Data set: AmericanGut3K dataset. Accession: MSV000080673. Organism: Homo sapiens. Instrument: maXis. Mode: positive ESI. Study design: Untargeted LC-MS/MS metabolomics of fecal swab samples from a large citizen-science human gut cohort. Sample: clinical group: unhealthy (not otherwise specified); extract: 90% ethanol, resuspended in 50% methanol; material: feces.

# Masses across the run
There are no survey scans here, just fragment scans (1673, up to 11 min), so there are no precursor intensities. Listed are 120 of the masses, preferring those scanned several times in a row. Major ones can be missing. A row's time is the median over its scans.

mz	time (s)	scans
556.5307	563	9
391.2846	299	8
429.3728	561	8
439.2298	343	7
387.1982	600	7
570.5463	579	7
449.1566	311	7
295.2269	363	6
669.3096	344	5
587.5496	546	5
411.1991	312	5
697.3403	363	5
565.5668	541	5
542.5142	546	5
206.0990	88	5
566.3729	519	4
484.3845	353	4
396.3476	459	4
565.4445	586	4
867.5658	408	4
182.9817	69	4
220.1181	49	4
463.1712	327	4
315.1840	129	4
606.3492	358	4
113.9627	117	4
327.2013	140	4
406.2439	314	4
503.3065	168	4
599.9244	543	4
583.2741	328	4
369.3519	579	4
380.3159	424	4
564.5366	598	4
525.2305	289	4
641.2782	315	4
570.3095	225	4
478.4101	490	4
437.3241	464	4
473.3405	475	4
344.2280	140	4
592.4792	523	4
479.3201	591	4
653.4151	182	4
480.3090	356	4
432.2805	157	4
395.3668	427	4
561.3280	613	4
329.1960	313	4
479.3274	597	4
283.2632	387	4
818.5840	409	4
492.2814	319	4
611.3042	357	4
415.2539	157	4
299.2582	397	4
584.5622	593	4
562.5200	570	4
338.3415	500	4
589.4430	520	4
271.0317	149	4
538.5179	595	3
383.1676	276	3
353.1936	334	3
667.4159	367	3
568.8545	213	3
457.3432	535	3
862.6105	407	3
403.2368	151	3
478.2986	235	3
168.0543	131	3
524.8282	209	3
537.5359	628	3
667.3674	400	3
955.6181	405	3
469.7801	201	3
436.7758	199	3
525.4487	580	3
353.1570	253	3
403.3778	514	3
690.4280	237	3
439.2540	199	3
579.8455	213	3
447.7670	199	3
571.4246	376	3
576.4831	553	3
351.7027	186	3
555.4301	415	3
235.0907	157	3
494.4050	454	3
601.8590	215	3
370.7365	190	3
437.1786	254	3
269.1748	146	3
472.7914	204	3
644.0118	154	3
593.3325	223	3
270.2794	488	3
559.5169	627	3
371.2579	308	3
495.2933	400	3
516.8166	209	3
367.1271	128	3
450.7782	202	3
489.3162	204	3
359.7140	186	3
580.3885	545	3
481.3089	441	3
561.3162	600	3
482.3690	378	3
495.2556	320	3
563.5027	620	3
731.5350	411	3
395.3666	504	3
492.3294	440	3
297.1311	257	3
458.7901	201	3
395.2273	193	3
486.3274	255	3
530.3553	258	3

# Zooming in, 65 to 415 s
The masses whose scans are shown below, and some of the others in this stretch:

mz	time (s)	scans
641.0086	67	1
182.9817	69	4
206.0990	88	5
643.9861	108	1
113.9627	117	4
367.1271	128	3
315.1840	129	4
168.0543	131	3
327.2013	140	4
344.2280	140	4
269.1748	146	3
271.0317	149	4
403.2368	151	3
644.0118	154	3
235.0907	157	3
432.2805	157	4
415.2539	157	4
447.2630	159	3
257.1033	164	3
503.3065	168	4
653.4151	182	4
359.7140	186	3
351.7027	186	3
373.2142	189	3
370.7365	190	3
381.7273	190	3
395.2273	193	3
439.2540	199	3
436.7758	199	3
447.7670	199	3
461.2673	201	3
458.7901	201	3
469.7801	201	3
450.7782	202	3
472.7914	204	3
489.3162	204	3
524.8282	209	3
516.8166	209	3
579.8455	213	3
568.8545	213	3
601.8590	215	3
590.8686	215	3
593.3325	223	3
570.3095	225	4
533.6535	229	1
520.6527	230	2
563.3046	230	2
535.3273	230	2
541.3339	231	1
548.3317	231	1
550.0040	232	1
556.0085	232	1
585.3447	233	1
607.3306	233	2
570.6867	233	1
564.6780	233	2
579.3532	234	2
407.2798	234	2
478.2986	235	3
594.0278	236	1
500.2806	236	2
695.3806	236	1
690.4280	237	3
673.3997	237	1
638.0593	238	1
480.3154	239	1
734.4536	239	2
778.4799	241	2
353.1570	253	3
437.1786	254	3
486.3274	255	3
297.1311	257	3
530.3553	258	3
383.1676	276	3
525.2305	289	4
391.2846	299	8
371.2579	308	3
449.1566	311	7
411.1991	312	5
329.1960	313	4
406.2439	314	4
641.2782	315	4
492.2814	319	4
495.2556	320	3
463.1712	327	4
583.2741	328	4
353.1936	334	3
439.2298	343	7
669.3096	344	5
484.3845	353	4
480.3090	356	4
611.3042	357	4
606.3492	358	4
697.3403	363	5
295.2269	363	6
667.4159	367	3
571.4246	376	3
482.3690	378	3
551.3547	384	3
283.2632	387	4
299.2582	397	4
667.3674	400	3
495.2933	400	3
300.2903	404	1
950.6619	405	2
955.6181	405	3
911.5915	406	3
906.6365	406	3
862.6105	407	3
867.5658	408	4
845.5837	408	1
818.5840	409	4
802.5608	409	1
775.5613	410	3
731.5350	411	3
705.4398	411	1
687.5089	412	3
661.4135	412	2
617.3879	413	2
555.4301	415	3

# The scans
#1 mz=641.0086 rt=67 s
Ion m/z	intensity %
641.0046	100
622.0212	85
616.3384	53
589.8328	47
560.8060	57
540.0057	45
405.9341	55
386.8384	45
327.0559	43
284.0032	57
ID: Likely inorganic or metal-containing ion. (p = 0.65)

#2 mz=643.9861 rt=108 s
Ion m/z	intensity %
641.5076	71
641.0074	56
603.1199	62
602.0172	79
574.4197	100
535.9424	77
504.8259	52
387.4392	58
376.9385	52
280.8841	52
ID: Likely inorganic or metal-containing ion. (p = 0.65)

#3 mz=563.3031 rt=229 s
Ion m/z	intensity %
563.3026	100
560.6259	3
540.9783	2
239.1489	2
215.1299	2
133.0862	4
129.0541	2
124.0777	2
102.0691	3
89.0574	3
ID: The ion is C25H48NaO12+. Another ion of the same compound would help confirm this.

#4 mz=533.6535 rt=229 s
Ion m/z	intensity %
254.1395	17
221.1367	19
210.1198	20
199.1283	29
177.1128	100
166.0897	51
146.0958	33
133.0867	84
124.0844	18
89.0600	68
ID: Small ions: 146.0958 C10H12N+.

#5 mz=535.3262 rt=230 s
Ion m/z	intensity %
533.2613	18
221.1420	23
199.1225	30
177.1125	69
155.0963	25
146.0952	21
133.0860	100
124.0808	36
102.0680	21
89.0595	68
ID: Best ion formula, uncertain: C30H47O8+. This scan alone may not settle the call. (p = 0.85)

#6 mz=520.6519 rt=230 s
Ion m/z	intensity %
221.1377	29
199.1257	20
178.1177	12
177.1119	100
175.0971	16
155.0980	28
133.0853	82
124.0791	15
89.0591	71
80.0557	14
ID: Small ions: 89.0591 C4H9O2+. Often a marker: 89.0591 (polyethylene glycol unit); isomers are possible.

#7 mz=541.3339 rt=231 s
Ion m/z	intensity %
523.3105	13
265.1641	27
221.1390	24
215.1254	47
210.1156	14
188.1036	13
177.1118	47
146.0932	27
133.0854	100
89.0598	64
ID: Best ion formula, uncertain: C27H50NaO9+. This spectrum alone may not be enough to confirm it. (p = 0.69).
Candidates for C27H50O9 [M+Na]+, with the chance of each:
CCCCCCCCC(CC(=O)O)OC(=O)CC(CCCCCCC)OC1OC(C)C(O)C(O)C1O (in silico) (0.09)
CCCCCCCC(CC(=O)OC)OC(=O)CC(CCCCCCC)OC1OC(C)C(O)C(O)C1O (in silico) (0.03)
other (0.88)
Fragment ions:
265.1641 C12H25O6+
215.1254 C9H20NaO4+
89.0598 C4H9O2+

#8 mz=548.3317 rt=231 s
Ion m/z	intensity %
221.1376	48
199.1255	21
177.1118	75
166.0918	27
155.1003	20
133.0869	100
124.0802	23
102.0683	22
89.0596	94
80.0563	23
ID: Small ions: 89.0596 C4H9O2+. Often a marker: 89.0596 (polyethylene glycol unit); isomers are possible.

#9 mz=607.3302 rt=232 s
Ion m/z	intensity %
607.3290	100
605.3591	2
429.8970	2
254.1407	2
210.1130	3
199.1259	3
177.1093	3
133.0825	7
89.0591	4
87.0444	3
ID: Best ion formula, uncertain: C29H51O13+. This scan alone may not settle the call.

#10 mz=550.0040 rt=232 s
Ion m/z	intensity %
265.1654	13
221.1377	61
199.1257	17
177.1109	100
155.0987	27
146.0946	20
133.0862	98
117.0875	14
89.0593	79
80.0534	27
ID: Small ions: 89.0593 C4H9O2+. Often a marker: 89.0593 (polyethylene glycol unit); isomers are possible.

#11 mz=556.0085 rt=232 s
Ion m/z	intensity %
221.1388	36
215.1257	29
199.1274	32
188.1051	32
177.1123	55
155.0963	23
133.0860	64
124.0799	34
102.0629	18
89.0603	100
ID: Unassigned.

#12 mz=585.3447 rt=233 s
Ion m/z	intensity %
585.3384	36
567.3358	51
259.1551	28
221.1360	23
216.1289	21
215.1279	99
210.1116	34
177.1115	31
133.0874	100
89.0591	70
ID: Small ions: 89.0591 C4H9O2+. Often a marker: 89.0591 (polyethylene glycol unit); isomers are possible.

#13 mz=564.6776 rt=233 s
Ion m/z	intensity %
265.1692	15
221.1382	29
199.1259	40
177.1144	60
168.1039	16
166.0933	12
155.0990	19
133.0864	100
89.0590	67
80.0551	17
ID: Small ions: 89.0590 C4H9O2+. Often a marker: 89.0590 (polyethylene glycol unit); isomers are possible.

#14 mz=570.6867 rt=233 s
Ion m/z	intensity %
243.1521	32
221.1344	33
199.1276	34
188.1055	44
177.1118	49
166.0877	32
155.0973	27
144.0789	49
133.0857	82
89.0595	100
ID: Small ions: 89.0595 C4H9O2+. Often a marker: 89.0595 (polyethylene glycol unit); isomers are possible.

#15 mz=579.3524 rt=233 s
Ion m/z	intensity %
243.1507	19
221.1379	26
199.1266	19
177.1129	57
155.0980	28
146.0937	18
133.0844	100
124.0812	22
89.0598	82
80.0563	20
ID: Best ion formula, uncertain: C32H51O9+. This scan alone may not settle the call. Much of the strong signal is not assigned to this ion.

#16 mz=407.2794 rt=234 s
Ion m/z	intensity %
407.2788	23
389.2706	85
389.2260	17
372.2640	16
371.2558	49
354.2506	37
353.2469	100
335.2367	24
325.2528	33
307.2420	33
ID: The ion is C24H39O5+. This scan alone may not settle the call.

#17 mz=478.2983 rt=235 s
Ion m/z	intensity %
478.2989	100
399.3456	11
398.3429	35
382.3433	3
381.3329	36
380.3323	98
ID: Best ion formula, uncertain: C27H44NO4S+. This scan alone may not settle the call.

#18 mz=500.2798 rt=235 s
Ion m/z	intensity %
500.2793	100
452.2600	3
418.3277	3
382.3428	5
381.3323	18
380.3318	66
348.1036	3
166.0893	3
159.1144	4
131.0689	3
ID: Best ion formula, uncertain: C27H43NNaO4S+. Another ion of the same compound would help confirm this.

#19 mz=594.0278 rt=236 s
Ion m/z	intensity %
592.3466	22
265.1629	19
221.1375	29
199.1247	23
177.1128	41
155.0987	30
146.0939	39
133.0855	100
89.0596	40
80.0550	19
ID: Small ions: 89.0596 C4H9O2+. Often a marker: 89.0596 (polyethylene glycol unit); isomers are possible.

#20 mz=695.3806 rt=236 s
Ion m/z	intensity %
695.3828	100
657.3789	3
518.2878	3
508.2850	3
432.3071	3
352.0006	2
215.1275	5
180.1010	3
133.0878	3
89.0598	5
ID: Best ion formula, uncertain: C31H60NaO15+. Another ion of the same compound would help confirm this.

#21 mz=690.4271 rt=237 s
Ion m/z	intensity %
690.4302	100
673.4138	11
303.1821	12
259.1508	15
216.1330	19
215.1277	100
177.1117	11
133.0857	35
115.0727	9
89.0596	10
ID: Small ions: 89.0596 C4H9O2+.

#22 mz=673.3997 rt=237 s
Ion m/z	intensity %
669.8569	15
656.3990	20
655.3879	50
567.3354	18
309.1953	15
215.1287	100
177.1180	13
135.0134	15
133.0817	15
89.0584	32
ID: Best ion formula, uncertain: C31H61O15+. This scan alone may not settle the call.

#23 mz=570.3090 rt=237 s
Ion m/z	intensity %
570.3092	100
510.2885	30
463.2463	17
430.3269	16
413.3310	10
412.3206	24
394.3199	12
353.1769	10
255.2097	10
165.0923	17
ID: Best ion formula, uncertain: C29H48NO8S+. This scan alone may not settle the call.

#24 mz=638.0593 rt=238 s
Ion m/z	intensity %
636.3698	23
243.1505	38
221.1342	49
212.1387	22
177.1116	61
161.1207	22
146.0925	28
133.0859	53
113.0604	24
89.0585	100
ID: Small ions: 146.0925 C5H12N3O2+.

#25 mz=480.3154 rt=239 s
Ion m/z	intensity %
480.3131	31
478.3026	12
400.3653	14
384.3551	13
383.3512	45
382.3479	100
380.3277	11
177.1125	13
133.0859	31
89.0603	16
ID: Best ion formula, uncertain: C27H46NO4S+. This scan alone may not settle the call.

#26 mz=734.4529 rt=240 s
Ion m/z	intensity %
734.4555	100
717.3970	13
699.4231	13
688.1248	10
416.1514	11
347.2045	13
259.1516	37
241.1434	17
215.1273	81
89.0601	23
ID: The ion is C33H68NO16+. This scan alone may not settle the call.

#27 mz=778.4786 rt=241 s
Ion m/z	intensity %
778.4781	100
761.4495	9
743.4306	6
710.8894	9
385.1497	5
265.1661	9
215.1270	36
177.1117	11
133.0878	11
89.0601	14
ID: The ion is C35H72NO17+. This scan alone may not settle the call.

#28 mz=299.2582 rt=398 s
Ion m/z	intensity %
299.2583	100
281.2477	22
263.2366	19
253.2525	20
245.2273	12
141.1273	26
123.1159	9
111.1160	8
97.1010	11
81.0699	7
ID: The ion is C18H35O3+. (p = 1.00). Likely class: Fatty Acyls.
Fragment ions:
299.2583 C18H35O3+ precursor
281.2477 C18H33O2+
263.2366 C18H31O+
253.2525 C17H33O+
141.1273 C9H17O+
123.1159 C9H15+
111.1160 C8H15+
97.1010 C7H13+
81.0699 C6H9+

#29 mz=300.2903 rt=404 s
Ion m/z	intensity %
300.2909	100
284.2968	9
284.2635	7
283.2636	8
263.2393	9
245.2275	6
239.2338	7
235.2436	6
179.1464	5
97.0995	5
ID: Precursor loses NH3 to 283.2636.

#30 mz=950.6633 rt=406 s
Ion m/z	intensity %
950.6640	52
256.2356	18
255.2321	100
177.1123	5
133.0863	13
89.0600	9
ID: Likely CCCCCCCCCCCCCC(=O)OCCOCCOCCOCCOCCOCCOCCOCCOCCOCCOCCOCCOCCOCCOCCOCCO or a close isomer (C46H92O18, [M+NH4]+). (p = 0.73). Likely class: Fatty Acyls.
Fragment ions:
950.6640 C46H96NO18+ precursor
255.2321 C16H31O2+
89.0600 C4H9O2+

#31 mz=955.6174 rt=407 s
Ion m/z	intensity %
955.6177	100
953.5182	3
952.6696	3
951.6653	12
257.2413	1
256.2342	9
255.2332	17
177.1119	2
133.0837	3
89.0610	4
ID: Elutes with scan 30, and the two masses fit one molecule, C46H92O18, as [M+NH4]+ there and [M+Na]+ here. So this ion is probably C46H92NaO18+.

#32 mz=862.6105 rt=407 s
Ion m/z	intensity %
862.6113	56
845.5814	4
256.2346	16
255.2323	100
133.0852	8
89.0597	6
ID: The ion is C42H88NO16+.

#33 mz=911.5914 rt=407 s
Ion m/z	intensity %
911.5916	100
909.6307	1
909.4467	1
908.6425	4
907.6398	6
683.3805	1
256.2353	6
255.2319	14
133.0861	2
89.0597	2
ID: Likely CCCCCCCCCCCCCC(=O)OCCOCCOCCOCCOCCOCCOCCOCCOCCOCCOCCOCCOCCOCCOCCO or a close isomer (C44H88O17, [M+Na]+). (p = 0.74).
Fragment ions:
911.5916 C44H88NaO17+ precursor
683.3805 C30H60NaO15+
255.2319 C16H31O2+
89.0597 C4H9O2+

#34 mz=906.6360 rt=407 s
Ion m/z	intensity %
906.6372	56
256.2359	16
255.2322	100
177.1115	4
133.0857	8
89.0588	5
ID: Appears at about the same time as scan 33, and together they fit one molecule, C44H88O17, as [M+Na]+ there and [M+NH4]+ here. Likely CCCCCCCCCCCCCC(=O)OCCOCCOCCOCCOCCOCCOCCOCCOCCOCCOCCOCCOCCOCCOCCO or a close isomer (C44H88O17, [M+NH4]+). (p = 0.78). Likely class: Fatty Acyls.
Fragment ions:
906.6372 C44H92NO17+ precursor
255.2322 C16H31O2+
89.0588 C4H9O2+

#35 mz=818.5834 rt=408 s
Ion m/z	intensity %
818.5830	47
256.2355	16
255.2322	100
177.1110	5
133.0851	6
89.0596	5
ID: Likely CCCCCCCCCCCCCC(=O)OCCOCCOCCOCCOCCOCCOCCOCCOCCOCCOCCOCCOCCO or a close isomer (C40H80O15, [M+NH4]+). (p = 0.78). Likely class: Fatty Acyls.
Fragment ions:
818.5830 C40H84NO15+ precursor
255.2322 C16H31O2+
89.0596 C4H9O2+

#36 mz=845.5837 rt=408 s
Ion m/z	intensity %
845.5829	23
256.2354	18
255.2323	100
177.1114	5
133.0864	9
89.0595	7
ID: Best ion formula, uncertain: C42H85O16+. Another ion of the same compound would help confirm this.

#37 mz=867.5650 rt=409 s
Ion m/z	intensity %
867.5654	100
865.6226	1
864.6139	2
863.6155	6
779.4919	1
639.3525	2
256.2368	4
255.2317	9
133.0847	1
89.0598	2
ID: Best ion formula, uncertain: C42H84NaO16+. Another ion of the same compound would help confirm this.

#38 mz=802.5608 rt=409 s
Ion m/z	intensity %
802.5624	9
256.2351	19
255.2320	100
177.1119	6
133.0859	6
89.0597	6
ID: Small ions: 89.0597 C4H9O2+.

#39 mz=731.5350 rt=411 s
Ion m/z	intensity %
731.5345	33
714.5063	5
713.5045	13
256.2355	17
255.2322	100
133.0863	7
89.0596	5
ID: Best ion formula, uncertain: C37H77O13+. What was isolated is the M+2 isotope of that ion. (p = 0.76)

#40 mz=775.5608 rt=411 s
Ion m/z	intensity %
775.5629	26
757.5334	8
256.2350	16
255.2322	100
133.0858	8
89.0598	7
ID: Best ion formula, uncertain: C39H81O14+. What was isolated is the M+2 isotope of that ion. (p = 0.69)

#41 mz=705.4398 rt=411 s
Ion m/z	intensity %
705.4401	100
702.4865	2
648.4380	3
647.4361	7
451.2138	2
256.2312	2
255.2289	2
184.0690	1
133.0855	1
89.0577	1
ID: Likely formula C34H66O13 ([M+Na]+, ion C34H66NaO13+).

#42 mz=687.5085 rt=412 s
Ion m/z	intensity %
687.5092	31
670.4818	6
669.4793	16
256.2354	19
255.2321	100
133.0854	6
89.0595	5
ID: Best ion formula, uncertain: C35H73O12+. (p = 0.73) Likely class: Organooxygen compounds. What was isolated is the M+2 isotope of that ion.

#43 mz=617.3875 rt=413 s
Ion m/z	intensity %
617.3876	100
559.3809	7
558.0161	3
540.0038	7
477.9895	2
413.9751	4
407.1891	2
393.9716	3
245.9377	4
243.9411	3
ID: Best ion formula, uncertain: C30H58NaO11+. This scan alone may not settle the call.

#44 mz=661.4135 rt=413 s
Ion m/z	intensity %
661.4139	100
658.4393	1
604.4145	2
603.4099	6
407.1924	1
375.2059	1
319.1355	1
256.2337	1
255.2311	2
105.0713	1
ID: Likely formula C32H62O12 ([M+Na]+, ion C32H62NaO12+). (p = 0.93). Likely class: Carboxylic acids and derivatives. This scan alone may not settle the call.
Candidates for C32H62O12 [M+Na]+, with the chance of each:
CCCCCCCCCCCCCC(=O)OCCOCCOCCOCCOCCOCCOCCOCCOCC(=O)O (in silico) (0.21)
other (0.79)
Fragment ions:
661.4139 C32H62NaO12+ precursor
603.4099 C32H59O10+
319.1355 C12H24NaO8+
255.2311 C16H31O2+

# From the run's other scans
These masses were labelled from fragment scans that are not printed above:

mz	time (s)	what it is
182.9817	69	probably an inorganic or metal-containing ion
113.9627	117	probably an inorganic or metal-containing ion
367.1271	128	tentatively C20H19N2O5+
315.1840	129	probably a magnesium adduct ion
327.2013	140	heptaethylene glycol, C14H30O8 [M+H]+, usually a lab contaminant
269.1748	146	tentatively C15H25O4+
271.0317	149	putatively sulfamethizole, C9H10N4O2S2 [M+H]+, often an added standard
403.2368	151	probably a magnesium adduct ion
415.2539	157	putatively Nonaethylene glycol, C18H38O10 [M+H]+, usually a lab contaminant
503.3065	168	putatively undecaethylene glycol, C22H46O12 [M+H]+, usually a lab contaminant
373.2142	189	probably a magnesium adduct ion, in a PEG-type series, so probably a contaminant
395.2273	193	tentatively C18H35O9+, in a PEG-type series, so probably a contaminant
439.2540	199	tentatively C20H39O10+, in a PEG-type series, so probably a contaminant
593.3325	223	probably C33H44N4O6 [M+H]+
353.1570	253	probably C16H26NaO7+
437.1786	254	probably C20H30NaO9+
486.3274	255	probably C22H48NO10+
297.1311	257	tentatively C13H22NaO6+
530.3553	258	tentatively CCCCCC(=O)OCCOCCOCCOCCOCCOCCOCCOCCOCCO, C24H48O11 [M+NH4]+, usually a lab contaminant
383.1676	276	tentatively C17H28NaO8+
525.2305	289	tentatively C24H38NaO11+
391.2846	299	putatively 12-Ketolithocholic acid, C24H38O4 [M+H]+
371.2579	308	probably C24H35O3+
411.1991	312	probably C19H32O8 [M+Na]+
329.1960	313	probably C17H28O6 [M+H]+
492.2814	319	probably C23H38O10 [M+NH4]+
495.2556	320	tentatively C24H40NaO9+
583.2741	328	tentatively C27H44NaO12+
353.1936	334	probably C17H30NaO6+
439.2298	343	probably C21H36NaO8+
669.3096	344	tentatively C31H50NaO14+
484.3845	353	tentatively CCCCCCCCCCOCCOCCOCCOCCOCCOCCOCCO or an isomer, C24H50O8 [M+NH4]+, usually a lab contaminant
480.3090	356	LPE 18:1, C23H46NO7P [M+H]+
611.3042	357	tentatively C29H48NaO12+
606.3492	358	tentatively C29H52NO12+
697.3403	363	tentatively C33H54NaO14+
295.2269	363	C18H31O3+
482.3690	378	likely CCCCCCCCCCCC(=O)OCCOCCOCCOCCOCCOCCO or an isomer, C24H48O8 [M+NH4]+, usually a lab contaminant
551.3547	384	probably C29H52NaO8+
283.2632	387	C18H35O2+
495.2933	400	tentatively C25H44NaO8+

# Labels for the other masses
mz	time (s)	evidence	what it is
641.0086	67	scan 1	probably an inorganic or metal-containing ion
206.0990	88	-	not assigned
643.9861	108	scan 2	probably an inorganic or metal-containing ion
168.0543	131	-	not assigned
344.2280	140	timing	probably [M+NH4]+ of the molecule that gives 327.2013 (heptaethylene glycol), usually a lab contaminant
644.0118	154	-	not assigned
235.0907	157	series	likely an ethoxylated polymer, in a series 44.026 Da apart in neutral mass
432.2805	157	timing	probably [M+NH4]+ of the molecule that gives 415.2539 (putatively Nonaethylene glycol), usually a lab contaminant
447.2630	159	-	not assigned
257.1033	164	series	likely an ethoxylated polymer, in a series 44.026 Da apart in neutral mass
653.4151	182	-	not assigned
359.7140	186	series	likely an ethoxylated polymer, in a series 44.026 Da apart in neutral mass
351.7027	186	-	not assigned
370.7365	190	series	likely an ethoxylated polymer, in a series 44.026 Da apart in neutral mass
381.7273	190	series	likely an ethoxylated polymer, in a series 44.026 Da apart in neutral mass
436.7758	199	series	likely an ethoxylated polymer, in a series 44.026 Da apart in neutral mass
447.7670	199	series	likely an ethoxylated polymer, in a series 44.026 Da apart in neutral mass
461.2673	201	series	likely an ethoxylated polymer, in a series 44.026 Da apart in neutral mass
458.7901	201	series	likely an ethoxylated polymer, in a series 44.026 Da apart in neutral mass
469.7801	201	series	likely an ethoxylated polymer, in a series 44.026 Da apart in neutral mass
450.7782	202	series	likely an ethoxylated polymer, in a series 44.026 Da apart in neutral mass
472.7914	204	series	likely an ethoxylated polymer, in a series 44.026 Da apart in neutral mass
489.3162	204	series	likely an ethoxylated polymer, in a series 44.026 Da apart in neutral mass
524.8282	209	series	likely an ethoxylated polymer, in a series 44.026 Da apart in neutral mass
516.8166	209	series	likely an ethoxylated polymer, in a series 44.026 Da apart in neutral mass
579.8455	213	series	likely an ethoxylated polymer, in a series 44.026 Da apart in neutral mass
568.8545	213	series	likely an ethoxylated polymer, in a series 44.026 Da apart in neutral mass
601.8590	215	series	likely an ethoxylated polymer, in a series 44.026 Da apart in neutral mass
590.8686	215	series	likely an ethoxylated polymer, in a series 44.026 Da apart in neutral mass
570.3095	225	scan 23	tentatively C29H48NO8S+
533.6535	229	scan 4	not assigned
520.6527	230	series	likely an ethoxylated polymer, in a series 44.026 Da apart in neutral mass
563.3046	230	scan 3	probably C25H48NaO12+, in a PEG-type series, so probably a contaminant
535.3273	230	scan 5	tentatively C30H47O8+, in a PEG-type series, so probably a contaminant
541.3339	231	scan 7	tentatively C27H50NaO9+, in a PEG-type series, so probably a contaminant
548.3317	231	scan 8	not assigned
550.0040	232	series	likely an ethoxylated polymer, in a series 44.026 Da apart in neutral mass
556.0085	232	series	likely an ethoxylated polymer, in a series 44.026 Da apart in neutral mass
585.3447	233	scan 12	not assigned
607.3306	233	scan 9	tentatively C29H51O13+, in a PEG-type series, so probably a contaminant
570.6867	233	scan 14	not assigned
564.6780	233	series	likely an ethoxylated polymer, in a series 44.026 Da apart in neutral mass
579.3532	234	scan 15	tentatively C32H51O9+ (the spectrum may be mixed), in a PEG-type series, so probably a contaminant
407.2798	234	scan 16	probably C24H39O5+
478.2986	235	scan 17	tentatively C27H44NO4S+
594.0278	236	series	likely an ethoxylated polymer, in a series 44.026 Da apart in neutral mass
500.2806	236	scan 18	tentatively C27H43NNaO4S+
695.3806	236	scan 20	tentatively C31H60NaO15+
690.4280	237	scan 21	not assigned
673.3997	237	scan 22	tentatively C31H61O15+
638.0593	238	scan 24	not assigned
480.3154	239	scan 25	tentatively C27H46NO4S+
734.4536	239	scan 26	probably C33H68NO16+
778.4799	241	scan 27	probably C35H72NO17+
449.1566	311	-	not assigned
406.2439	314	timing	probably [M+NH4]+ of the molecule that gives 411.1991 (C19H32O8)
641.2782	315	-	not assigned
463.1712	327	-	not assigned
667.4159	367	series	likely an ethoxylated polymer, in a series 44.026 Da apart in neutral mass
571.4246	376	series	likely an ethoxylated polymer, in a series 44.026 Da apart in neutral mass
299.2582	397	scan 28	C18H35O3+
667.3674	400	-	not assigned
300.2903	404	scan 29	not assigned
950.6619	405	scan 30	likely CCCCCCCCCCCCCC(=O)OCCOCCOCCOCCOCCOCCOCCOCCOCCOCCOCCOCCOCCOCCOCCOCCO or an isomer, C46H92O18 [M+NH4]+, usually a lab contaminant
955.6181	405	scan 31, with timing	probably [M+Na]+ of the molecule that gives 950.6619 (C46H92O18), usually a lab contaminant
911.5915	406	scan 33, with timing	probably [M+Na]+ of the molecule that gives 906.6365 (C44H88O17), usually a lab contaminant
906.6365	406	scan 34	likely CCCCCCCCCCCCCC(=O)OCCOCCOCCOCCOCCOCCOCCOCCOCCOCCOCCOCCOCCOCCOCCO or an isomer, C44H88O17 [M+NH4]+, usually a lab contaminant
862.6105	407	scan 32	probably C42H88NO16+
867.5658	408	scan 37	tentatively C42H84NaO16+
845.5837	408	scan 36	tentatively C42H85O16+
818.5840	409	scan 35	likely CCCCCCCCCCCCCC(=O)OCCOCCOCCOCCOCCOCCOCCOCCOCCOCCOCCOCCOCCO or an isomer, C40H80O15 [M+NH4]+, usually a lab contaminant
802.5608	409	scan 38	not assigned
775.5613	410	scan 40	perhaps an isotope peak of C39H81O14+
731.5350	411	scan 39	perhaps an isotope peak of C37H77O13+
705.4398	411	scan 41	probably C34H66O13 [M+Na]+
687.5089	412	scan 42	perhaps an isotope peak of C35H73O12+
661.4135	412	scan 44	probably C32H62O12 [M+Na]+
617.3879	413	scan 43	tentatively C30H58NaO11+
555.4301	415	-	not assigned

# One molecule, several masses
- At 140 s, 2 masses probably come from one molecule, heptaethylene glycol (C14H30O8), usually a lab contaminant: 327.2013 [M+H]+ and 344.2280 [M+NH4]+.
- At 157 s, 2 masses probably come from one molecule, putatively Nonaethylene glycol (C18H38O10), usually a lab contaminant: 415.2539 [M+H]+ and 432.2805 [M+NH4]+.
- At 312 s, 2 masses probably come from one molecule, C19H32O8: 411.1991 [M+Na]+ and 406.2439 [M+NH4]+.
- At 405 s, 2 masses probably come from one molecule, likely CCCCCCCCCCCCCC(=O)OCCOCCOCCOCCOCCOCCOCCOCCOCCOCCOCCOCCOCCOCCOCCOCCO or an isomer (C46H92O18), usually a lab contaminant: 950.6619 [M+NH4]+ and 955.6181 [M+Na]+.
- At 406 s, 2 masses probably come from one molecule, likely CCCCCCCCCCCCCC(=O)OCCOCCOCCOCCOCCOCCOCCOCCOCCOCCOCCOCCOCCOCCOCCO or an isomer (C44H88O17), usually a lab contaminant: 906.6365 [M+NH4]+ and 911.5915 [M+Na]+.